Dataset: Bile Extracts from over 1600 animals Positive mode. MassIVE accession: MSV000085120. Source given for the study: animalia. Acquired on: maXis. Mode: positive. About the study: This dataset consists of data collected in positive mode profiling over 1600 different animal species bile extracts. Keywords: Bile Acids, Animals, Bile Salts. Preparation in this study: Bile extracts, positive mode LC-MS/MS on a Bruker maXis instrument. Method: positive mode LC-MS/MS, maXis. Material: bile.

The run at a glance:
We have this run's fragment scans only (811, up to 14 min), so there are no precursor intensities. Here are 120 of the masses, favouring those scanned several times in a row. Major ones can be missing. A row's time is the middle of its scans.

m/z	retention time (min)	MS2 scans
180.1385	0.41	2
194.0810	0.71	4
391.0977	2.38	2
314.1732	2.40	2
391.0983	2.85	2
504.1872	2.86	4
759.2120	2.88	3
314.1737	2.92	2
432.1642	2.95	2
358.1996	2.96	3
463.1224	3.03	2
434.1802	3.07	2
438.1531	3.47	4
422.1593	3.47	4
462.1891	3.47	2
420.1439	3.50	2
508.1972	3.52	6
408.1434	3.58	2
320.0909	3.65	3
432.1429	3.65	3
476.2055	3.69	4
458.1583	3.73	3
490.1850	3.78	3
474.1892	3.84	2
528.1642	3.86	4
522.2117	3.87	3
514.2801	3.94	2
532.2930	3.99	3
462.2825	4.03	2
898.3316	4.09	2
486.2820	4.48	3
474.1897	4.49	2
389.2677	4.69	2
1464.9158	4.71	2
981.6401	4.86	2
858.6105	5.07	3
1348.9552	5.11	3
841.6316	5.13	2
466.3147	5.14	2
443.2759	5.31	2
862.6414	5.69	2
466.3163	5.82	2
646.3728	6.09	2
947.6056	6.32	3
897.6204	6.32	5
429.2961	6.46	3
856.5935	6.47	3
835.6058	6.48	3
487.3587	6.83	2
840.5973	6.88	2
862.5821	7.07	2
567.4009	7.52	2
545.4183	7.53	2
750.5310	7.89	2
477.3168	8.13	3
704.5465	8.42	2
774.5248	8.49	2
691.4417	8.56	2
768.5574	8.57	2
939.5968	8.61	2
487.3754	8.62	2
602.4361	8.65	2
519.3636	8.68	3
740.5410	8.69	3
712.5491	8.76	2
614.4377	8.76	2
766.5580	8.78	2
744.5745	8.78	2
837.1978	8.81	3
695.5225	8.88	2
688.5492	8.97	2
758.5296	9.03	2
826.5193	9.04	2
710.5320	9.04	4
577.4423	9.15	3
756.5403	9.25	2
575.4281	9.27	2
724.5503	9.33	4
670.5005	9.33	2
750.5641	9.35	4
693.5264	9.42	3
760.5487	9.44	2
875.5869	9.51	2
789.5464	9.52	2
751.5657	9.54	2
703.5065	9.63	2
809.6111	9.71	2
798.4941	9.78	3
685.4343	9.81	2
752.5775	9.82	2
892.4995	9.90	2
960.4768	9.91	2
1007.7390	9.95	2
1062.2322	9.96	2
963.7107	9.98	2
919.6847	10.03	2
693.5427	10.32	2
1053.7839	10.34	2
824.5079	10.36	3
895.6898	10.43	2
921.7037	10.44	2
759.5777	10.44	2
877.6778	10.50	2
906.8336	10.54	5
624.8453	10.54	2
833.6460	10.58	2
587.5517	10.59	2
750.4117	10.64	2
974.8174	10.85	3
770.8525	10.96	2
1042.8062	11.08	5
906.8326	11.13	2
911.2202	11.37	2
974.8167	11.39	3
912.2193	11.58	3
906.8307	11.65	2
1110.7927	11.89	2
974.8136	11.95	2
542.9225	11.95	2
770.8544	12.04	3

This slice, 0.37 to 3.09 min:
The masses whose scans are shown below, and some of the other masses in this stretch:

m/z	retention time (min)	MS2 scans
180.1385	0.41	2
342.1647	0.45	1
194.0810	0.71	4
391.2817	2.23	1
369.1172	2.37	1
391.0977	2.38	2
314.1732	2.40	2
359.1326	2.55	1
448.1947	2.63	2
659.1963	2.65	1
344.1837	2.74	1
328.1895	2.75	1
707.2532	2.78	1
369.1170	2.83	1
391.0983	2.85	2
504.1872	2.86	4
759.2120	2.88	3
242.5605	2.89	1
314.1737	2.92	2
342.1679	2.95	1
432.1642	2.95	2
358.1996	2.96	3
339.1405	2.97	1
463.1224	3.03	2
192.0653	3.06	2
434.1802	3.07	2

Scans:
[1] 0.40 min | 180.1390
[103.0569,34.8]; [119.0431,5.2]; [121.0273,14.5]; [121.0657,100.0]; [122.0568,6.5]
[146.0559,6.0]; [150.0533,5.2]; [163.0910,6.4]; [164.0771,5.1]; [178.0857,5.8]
Precursor loses C3H9N to 121.0657. Ion formula probably C11H18NO+. (p = 0.69)

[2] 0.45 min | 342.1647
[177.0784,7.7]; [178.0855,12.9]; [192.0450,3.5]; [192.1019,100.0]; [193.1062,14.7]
Tentative formulas, best first: C15H24N3O6+ 0.18. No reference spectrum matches.

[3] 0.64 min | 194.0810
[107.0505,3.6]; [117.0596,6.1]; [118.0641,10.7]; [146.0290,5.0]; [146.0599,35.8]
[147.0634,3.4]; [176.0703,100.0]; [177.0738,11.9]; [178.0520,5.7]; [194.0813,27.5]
Precursor loses H2O to 176.0703. Assigned product ions: 176.0703 C10H10NO2+, 146.0599 C9H8NO+. C10H12NO3+; most likely C10H11NO3 as [M+H]+. No structure assigned. (p = 0.77).
Candidates for C10H11NO3 [M+H]+, with the chance of each: 5,6,7,8-tetrahydro-[1,3]dioxolo[4,5-g]quinolin-7-ol, OC1CNc2cc3c(cc2C1)OCO3 (10%) | 5,6,7,8-tetrahydro-[1,3]dioxolo[4,5-g]quinolin-6-ol, OC1CCc2cc3c(cc2N1)OCO3 (5%) | CN1CC(O)c2cc3c(cc21)OCO3 (in silico) (3%) | none of these (82%)

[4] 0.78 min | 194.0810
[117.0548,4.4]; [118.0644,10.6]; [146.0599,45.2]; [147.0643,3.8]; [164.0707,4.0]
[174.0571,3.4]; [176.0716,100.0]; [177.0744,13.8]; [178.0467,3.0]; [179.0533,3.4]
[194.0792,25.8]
Peaks explained: 176.0716 C10H10NO2+, 146.0599 C9H8NO+, 118.0644 C8H8N+, 117.0548 C5H9O3+. C10H12NO3+; most likely C10H11NO3 as [M+H]+. No structure assigned. (p = 0.78).
Candidates for C10H11NO3 [M+H]+, with the chance of each: 5,6,7,8-tetrahydro-[1,3]dioxolo[4,5-g]quinolin-7-ol, OC1CNc2cc3c(cc2C1)OCO3 (10%) | 5,6,7,8-tetrahydro-[1,3]dioxolo[4,5-g]quinolin-6-ol, OC1CCc2cc3c(cc2N1)OCO3 (5%) | CN1CC(O)c2cc3c(cc21)OCO3 (in silico) (3%) | none of these (82%)

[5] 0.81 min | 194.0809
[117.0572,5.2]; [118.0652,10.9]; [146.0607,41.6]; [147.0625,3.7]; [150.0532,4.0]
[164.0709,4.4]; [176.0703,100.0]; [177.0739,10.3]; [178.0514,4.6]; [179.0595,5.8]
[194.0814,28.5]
Fragment formulas: 178.0514 C9H8NO3+, 176.0703 C10H10NO2+, 164.0709 C9H10NO2+, 146.0607 C9H8NO+, 118.0652 C8H8N+. C10H12NO3+; most likely C10H11NO3 as [M+H]+. No structure assigned. (p = 0.78).
Candidates for C10H11NO3 [M+H]+, with the chance of each: 5,6,7,8-tetrahydro-[1,3]dioxolo[4,5-g]quinolin-7-ol, OC1CNc2cc3c(cc2C1)OCO3 (10%) | 5,6,7,8-tetrahydro-[1,3]dioxolo[4,5-g]quinolin-6-ol, OC1CCc2cc3c(cc2N1)OCO3 (5%) | CN1CC(O)c2cc3c(cc21)OCO3 (in silico) (3%) | none of these (82%)

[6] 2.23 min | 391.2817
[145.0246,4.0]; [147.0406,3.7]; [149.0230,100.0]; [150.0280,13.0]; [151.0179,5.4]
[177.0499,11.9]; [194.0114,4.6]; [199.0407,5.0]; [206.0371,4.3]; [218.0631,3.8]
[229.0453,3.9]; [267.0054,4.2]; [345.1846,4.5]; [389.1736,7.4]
C24H39O4+; most likely C24H38O4 as [M+H]+. No structure assigned. (p = 0.71) Likely class: Benzene and substituted derivatives.

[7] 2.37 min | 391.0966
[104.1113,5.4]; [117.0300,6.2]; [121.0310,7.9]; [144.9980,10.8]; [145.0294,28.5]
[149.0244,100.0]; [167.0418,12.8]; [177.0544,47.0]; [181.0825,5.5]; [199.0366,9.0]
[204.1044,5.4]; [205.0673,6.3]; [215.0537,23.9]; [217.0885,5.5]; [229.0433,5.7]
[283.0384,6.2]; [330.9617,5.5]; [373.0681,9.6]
Assigned product ions: 177.0544 C10H9O3+, 149.0244 C8H5O3+, 145.0294 C9H5O2+. [M+Na]+ of C17H20O9; best candidate, uncertain: 3-O-Feruloylquinic acid, COc1cc(C=CC(=O)OC2CC(O)(C(=O)O)CC(O)C2O)ccc1O. (p = 0.66).
Candidates for C17H20O9 [M+Na]+, with the chance of each: 3-O-Feruloylquinic acid, COc1cc(C=CC(=O)OC2CC(O)(C(=O)O)CC(O)C2O)ccc1O (66%) | 4-Feruloylquinic acid, COc1cc(C=CC(=O)OC2C(O)CC(O)(C(=O)O)CC2O)ccc1O (12%) | COc1ccc(C=CC(=O)OC2C(O)CC(O)(C(=O)O)CC2O)cc1O (3%) | none of these (19%)

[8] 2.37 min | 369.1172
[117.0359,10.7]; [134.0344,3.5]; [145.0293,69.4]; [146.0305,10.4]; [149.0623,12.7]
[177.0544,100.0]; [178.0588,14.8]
Appears at about the same time as scan 7, and together they fit one molecule, C17H20O9, as [M+Na]+ there and [M+H]+ here. [M+H]+ of C17H20O9; best candidate, uncertain: 3-O-Feruloylquinic acid, COc1cc(C=CC(=O)OC2CC(O)(C(=O)O)CC(O)C2O)ccc1O. Another ion of the same compound would help confirm this. (p = 0.65)

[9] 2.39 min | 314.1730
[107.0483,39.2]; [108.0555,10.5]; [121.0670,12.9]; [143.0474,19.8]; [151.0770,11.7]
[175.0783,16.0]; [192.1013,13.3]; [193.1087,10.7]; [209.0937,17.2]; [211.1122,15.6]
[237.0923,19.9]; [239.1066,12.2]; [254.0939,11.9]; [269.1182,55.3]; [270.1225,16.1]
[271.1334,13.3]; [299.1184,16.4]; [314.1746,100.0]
Precursor loses C2H7N to 269.1182. Fragments: 269.1182 C17H17O3+, 107.0483 C7H7O+. [M]+ of C19H24NO3; a weak lead is Lotusine, COc1cc2c(cc1O)CC[N+](C)(C)C2Cc1ccc(O)cc1 or something close to it. (p = 0.55) Likely class: Isoquinolines and derivatives.

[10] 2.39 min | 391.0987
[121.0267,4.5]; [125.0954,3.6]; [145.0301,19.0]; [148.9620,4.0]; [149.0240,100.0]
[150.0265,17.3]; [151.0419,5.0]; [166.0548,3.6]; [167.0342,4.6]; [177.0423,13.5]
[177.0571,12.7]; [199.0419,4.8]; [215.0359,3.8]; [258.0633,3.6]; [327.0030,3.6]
[M+Na]+ of C17H20O9; best candidate, uncertain: 3-O-Feruloylquinic acid, COc1cc(C=CC(=O)OC2CC(O)(C(=O)O)CC(O)C2O)ccc1O. This scan alone may not settle the call. (p = 0.66).
Candidates for C17H20O9 [M+Na]+, with the chance of each: 3-O-Feruloylquinic acid, COc1cc(C=CC(=O)OC2CC(O)(C(=O)O)CC(O)C2O)ccc1O (66%) | 4-Feruloylquinic acid, COc1cc(C=CC(=O)OC2C(O)CC(O)(C(=O)O)CC2O)ccc1O (11%) | COc1ccc(C=CC(=O)OC2C(O)CC(O)(C(=O)O)CC2O)cc1O (3%) | none of these (20%)

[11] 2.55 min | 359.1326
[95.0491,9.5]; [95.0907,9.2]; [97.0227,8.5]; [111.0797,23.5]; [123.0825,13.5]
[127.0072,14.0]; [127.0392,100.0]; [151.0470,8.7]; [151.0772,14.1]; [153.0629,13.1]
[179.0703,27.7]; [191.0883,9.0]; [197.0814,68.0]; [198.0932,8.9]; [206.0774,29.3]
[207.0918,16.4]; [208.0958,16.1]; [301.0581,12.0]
C16H23O9+; most likely C16H22O9 as [M+H]+. No structure assigned. (p = 0.90).
Candidates for C16H22O9 [M+H]+, with the chance of each: sweroside, C=CC1C(OC2OC(CO)C(O)C(O)C2O)OC=C2C(=O)OCCC21 (28%) | none of these (72%)

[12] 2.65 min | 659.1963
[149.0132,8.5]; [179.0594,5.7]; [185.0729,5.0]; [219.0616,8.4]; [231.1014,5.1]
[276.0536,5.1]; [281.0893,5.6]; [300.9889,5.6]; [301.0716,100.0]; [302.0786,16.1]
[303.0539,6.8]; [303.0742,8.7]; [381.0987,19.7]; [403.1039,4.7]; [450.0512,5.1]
Tentative formulas, best first: C24H39N2O17S+ 0.12. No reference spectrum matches.

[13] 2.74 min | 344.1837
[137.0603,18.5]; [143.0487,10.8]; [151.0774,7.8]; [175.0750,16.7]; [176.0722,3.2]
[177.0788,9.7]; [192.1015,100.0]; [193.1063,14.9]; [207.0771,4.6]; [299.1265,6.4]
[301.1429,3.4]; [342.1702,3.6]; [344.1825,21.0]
The ion is C20H26NO4+. (p = 1.00) Likely class: Isoquinolines and derivatives.

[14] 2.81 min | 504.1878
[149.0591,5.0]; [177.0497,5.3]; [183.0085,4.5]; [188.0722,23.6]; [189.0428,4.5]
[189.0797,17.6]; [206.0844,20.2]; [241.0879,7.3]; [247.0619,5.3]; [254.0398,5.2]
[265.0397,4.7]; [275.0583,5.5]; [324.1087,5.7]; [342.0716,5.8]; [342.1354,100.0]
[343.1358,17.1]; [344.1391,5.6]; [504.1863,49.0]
Precursor loses C6H10O5 to 342.1354. C25H30NO10+; most likely C25H29NO10 as [M+H]+. No structure assigned. This scan alone may not settle the call. (p = 0.85)

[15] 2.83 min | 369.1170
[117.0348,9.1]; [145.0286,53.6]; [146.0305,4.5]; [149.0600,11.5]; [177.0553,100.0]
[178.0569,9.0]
Fragment formulas: 177.0553 C10H9O3+, 145.0286 C9H5O2+. [M+H]+ of 4-Feruloylquinic acid (C17H20O9); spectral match. O(C(=O)C=Cc1ccc(O)c(OC)c1)C1C(O)CC(O)(C(=O)O)CC1O The isomer 3-O-Feruloylquinic acid (COc1cc(C=CC(=O)OC2CC(O)(C(=O)O)CC(O)C2O)ccc1O) fits about as well. Belongs to Organic oxygen compounds / Organooxygen compounds.

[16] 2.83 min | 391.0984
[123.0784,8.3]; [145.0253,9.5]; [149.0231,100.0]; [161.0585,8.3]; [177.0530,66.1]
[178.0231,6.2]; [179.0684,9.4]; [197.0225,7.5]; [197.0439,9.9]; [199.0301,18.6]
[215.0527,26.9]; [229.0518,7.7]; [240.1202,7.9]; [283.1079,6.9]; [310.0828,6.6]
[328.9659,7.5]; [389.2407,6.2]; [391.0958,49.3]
Comes out with scan 15, and the two masses fit one molecule, C17H20O9, as [M+H]+ there and [M+Na]+ here. Without that clue: Assigned product ions: 215.0527 C7H12NaO6+, 149.0231 C8H5O3+, 145.0253 C7H6NaO2+, 123.0784 C6H12NaO+. [M+Na]+ of C17H20O9; a weak lead is 3-O-Feruloylquinic acid, COc1cc(C=CC(=O)OC2CC(O)(C(=O)O)CC(O)C2O)ccc1O or something close to it. (p = 0.67).
Candidates for C17H20O9 [M+Na]+, with the chance of each: 3-O-Feruloylquinic acid, COc1cc(C=CC(=O)OC2CC(O)(C(=O)O)CC(O)C2O)ccc1O (38%) | 4-Feruloylquinic acid, COc1cc(C=CC(=O)OC2C(O)CC(O)(C(=O)O)CC2O)ccc1O (4%) | none of these (58%)

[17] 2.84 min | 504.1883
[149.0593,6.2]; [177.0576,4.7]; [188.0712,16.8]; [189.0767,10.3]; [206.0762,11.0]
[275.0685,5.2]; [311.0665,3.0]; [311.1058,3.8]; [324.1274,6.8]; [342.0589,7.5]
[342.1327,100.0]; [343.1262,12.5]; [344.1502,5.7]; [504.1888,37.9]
Assigned ions: 342.1327 C19H20NO5+, 188.0712 C11H10NO2+. C25H30NO10+; most likely C25H29NO10 as [M+H]+. No structure assigned. (p = 0.88)

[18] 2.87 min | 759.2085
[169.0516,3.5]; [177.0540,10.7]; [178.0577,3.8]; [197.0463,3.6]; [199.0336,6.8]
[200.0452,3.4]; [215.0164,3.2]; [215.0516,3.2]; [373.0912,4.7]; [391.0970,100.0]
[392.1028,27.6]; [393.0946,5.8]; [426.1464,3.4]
Comes out with scan 15, and together they fit one molecule, C17H20O9, as [M+H]+ there and [2M+Na]+ here. So this ion is probably C34H40NaO18+.

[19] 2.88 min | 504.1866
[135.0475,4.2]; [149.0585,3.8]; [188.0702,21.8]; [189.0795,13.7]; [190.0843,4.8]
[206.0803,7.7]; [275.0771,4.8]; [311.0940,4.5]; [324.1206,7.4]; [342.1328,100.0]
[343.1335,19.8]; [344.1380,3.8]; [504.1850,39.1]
Precursor loses C6H10O5 to 342.1328. C25H30NO10+; most likely C25H29NO10 as [M+H]+. No structure assigned. (p = 0.89)

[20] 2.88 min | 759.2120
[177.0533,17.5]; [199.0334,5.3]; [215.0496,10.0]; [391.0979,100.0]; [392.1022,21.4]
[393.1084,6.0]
Comes out with scan 15, and the two masses fit one molecule, C17H20O9, as [M+H]+ there and [2M+Na]+ here. That would make the ion C34H40NaO18+.

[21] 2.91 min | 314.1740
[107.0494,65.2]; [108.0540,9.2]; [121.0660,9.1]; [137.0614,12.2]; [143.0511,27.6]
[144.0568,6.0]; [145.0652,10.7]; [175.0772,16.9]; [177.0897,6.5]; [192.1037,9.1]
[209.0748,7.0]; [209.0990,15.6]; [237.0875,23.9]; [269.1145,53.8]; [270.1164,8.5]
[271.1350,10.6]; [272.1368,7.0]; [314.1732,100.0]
[M]+ of C19H24NO3; a weak lead is Lotusine, COc1cc2c(cc1O)CC[N+](C)(C)C2Cc1ccc(O)cc1 or something close to it. (p = 0.57) Likely class: Isoquinolines and derivatives.

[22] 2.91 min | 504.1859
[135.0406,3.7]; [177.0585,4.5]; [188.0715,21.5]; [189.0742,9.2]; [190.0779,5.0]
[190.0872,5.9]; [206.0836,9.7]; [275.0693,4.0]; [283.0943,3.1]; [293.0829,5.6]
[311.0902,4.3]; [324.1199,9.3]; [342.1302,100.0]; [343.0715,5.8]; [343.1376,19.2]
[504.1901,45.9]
Peaks explained: 343.1376 C16H23O8+, 206.0836 C11H12NO3+, 190.0872 C11H12NO2+, 188.0715 C11H10NO2+. C25H30NO10+; most likely C25H29NO10 as [M+H]+. No structure assigned. (p = 0.88)

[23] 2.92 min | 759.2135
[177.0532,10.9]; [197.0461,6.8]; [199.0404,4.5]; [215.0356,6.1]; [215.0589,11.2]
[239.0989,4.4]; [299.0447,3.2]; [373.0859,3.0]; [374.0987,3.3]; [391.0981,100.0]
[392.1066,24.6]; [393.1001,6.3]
Appears at about the same time as scan 15, and together they fit one molecule, C17H20O9, as [M+H]+ there and [2M+Na]+ here. The ion is then C34H40NaO18+.

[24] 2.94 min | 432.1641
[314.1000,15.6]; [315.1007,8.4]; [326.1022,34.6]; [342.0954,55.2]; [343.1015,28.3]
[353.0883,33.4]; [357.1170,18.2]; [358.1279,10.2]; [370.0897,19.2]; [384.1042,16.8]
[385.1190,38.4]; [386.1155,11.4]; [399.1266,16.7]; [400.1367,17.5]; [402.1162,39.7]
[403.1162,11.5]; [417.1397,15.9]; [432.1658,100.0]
Precursor loses CH4O to 400.1367. No confident formula. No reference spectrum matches.

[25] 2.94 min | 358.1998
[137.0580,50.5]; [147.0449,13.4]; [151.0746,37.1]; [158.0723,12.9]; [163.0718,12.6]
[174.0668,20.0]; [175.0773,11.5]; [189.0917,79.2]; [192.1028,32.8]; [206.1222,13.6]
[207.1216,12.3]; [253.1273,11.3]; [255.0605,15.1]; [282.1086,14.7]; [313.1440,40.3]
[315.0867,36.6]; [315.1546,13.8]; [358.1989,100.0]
Precursor loses C2H7N to 313.1440. Assigned product ions: 313.1440 C19H21O4+, 192.1028 C11H14NO2+, 189.0917 C12H13O2+, 151.0746 C9H11O2+, 147.0449 C9H7O2+, 137.0580 C8H9O2+. Ion formula probably C21H28NO4+. (p = 0.84)

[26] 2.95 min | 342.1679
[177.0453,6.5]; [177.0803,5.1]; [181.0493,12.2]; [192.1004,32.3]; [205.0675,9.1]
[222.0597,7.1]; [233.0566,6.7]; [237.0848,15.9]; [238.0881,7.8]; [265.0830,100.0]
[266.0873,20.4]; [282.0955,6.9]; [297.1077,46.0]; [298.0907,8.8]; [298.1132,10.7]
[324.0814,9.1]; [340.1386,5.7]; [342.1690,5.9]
Assigned product ions: 192.1004 C11H14NO2+, 181.0493 C9H9O4+. The ion is C20H24NO4+. Much of the strong signal is not assigned to this ion.

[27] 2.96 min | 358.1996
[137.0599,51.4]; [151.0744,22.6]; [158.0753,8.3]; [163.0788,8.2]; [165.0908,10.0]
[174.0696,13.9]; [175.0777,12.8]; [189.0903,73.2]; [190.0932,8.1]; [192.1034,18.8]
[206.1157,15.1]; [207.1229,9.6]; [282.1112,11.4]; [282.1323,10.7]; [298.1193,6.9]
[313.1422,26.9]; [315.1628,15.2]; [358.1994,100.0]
Precursor loses C2H7N to 313.1422. Fragment formulas: 313.1422 C19H21O4+, 189.0903 C12H13O2+, 137.0599 C8H9O2+. C21H28NO4+; most likely C21H28NO4 as [M]+. No structure assigned. (p = 0.88).
Candidates for C21H28NO4 [M]+, with the chance of each: COc1ccc(CC2c3cc(OC)c(OC)cc3CC[N+]2(C)C)cc1O (28%) | COc1cc(CC2c3cc(OC)c(OC)cc3CC[N+]2(C)C)ccc1O (in silico) (6%) | none of these (66%)

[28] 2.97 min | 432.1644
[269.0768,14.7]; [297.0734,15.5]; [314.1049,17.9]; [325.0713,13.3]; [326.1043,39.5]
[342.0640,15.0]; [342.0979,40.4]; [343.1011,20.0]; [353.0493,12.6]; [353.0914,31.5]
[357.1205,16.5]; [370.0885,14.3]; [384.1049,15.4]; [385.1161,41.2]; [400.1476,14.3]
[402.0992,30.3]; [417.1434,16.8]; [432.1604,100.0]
No confident formula. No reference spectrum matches.

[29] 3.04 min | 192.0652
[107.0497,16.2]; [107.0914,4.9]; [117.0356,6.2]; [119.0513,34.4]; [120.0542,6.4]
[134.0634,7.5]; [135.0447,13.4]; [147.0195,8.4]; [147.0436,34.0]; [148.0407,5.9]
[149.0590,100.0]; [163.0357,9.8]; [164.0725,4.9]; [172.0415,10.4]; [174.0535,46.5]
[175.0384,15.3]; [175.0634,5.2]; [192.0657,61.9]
Precursor loses NH3 to 175.0384, HNCO to 149.0590, CH3NO to 147.0436. Fragments: 174.0535 C10H8NO2+, 149.0590 C9H9O2+. [M+H]+ of C10H9NO3; best candidate, uncertain: noroxyhydrastinine, OC1=NCCc2cc3c(cc21)OCO3. (p = 0.68).
Candidates for C10H9NO3 [M+H]+, with the chance of each: noroxyhydrastinine, OC1=NCCc2cc3c(cc21)OCO3 (68%) | 3,6,7,8-tetrahydrodioxolo[3,4-g]isoquinolin-5-one, O=C1NCCc2cc3c(cc21)COO3 (4%) | none of these (28%)

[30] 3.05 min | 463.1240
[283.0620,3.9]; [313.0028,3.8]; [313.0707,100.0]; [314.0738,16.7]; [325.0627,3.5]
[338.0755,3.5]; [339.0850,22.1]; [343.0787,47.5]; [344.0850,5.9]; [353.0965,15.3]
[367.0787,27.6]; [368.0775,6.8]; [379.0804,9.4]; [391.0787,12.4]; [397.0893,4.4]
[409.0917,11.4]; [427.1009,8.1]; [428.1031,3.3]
Fragments: 367.0787 C20H15O7+, 343.0787 C18H15O7+, 313.0707 C17H13O6+. The ion is C22H23O11+. (p = 1.00) Likely class: Flavonoids.

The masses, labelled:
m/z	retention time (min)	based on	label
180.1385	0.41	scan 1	tentatively C11H18NO+
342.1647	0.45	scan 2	unlabelled
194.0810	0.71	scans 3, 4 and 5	probably C10H11NO3 [M+H]+
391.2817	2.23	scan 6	probably C24H38O4 [M+H]+
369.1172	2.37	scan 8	tentatively 3-O-Feruloylquinic acid, C17H20O9 [M+H]+
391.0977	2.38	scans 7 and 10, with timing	probably [M+Na]+ of the molecule that gives 369.1172 (tentatively 3-O-Feruloylquinic acid)
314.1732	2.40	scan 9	tentatively Lotusine or an isomer, C19H24NO3 [M]+
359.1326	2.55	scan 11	probably C16H22O9 [M+H]+
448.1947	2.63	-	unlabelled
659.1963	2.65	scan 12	unlabelled
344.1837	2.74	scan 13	C20H26NO4+
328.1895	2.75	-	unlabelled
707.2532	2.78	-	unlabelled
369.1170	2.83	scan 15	putatively 4-Feruloylquinic acid or an isomer, C17H20O9 [M+H]+
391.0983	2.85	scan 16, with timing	tentatively 3-O-Feruloylquinic acid or an isomer, C17H20O9 [M+Na]+, though it may just be [M+Na]+ of the molecule that gives 369.1170 (putatively 4-Feruloylquinic acid or an isomer)
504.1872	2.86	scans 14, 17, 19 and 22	probably C25H29NO10 [M+H]+
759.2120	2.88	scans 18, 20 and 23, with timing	probably [2M+Na]+ of the molecule that gives 369.1170 (putatively 4-Feruloylquinic acid or an isomer)
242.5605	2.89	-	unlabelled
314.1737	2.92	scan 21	tentatively Lotusine or an isomer, C19H24NO3 [M]+
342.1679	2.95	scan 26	probably C20H24NO4+ (the spectrum may be mixed)
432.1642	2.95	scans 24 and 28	unlabelled
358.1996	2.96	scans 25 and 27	probably C21H28NO4 [M]+
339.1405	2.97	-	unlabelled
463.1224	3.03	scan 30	C22H23O11+
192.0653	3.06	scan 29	tentatively noroxyhydrastinine, C10H9NO3 [M+H]+
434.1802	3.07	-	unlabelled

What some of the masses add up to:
- At 2.37 min, 2 masses probably come from one molecule, tentatively 3-O-Feruloylquinic acid (C17H20O9): 369.1172 [M+H]+ and 391.0977 [M+Na]+.
- At 2.83 min, 2 masses probably come from one molecule, putatively 4-Feruloylquinic acid or an isomer (C17H20O9): 369.1170 [M+H]+ and 759.2120 [2M+Na]+.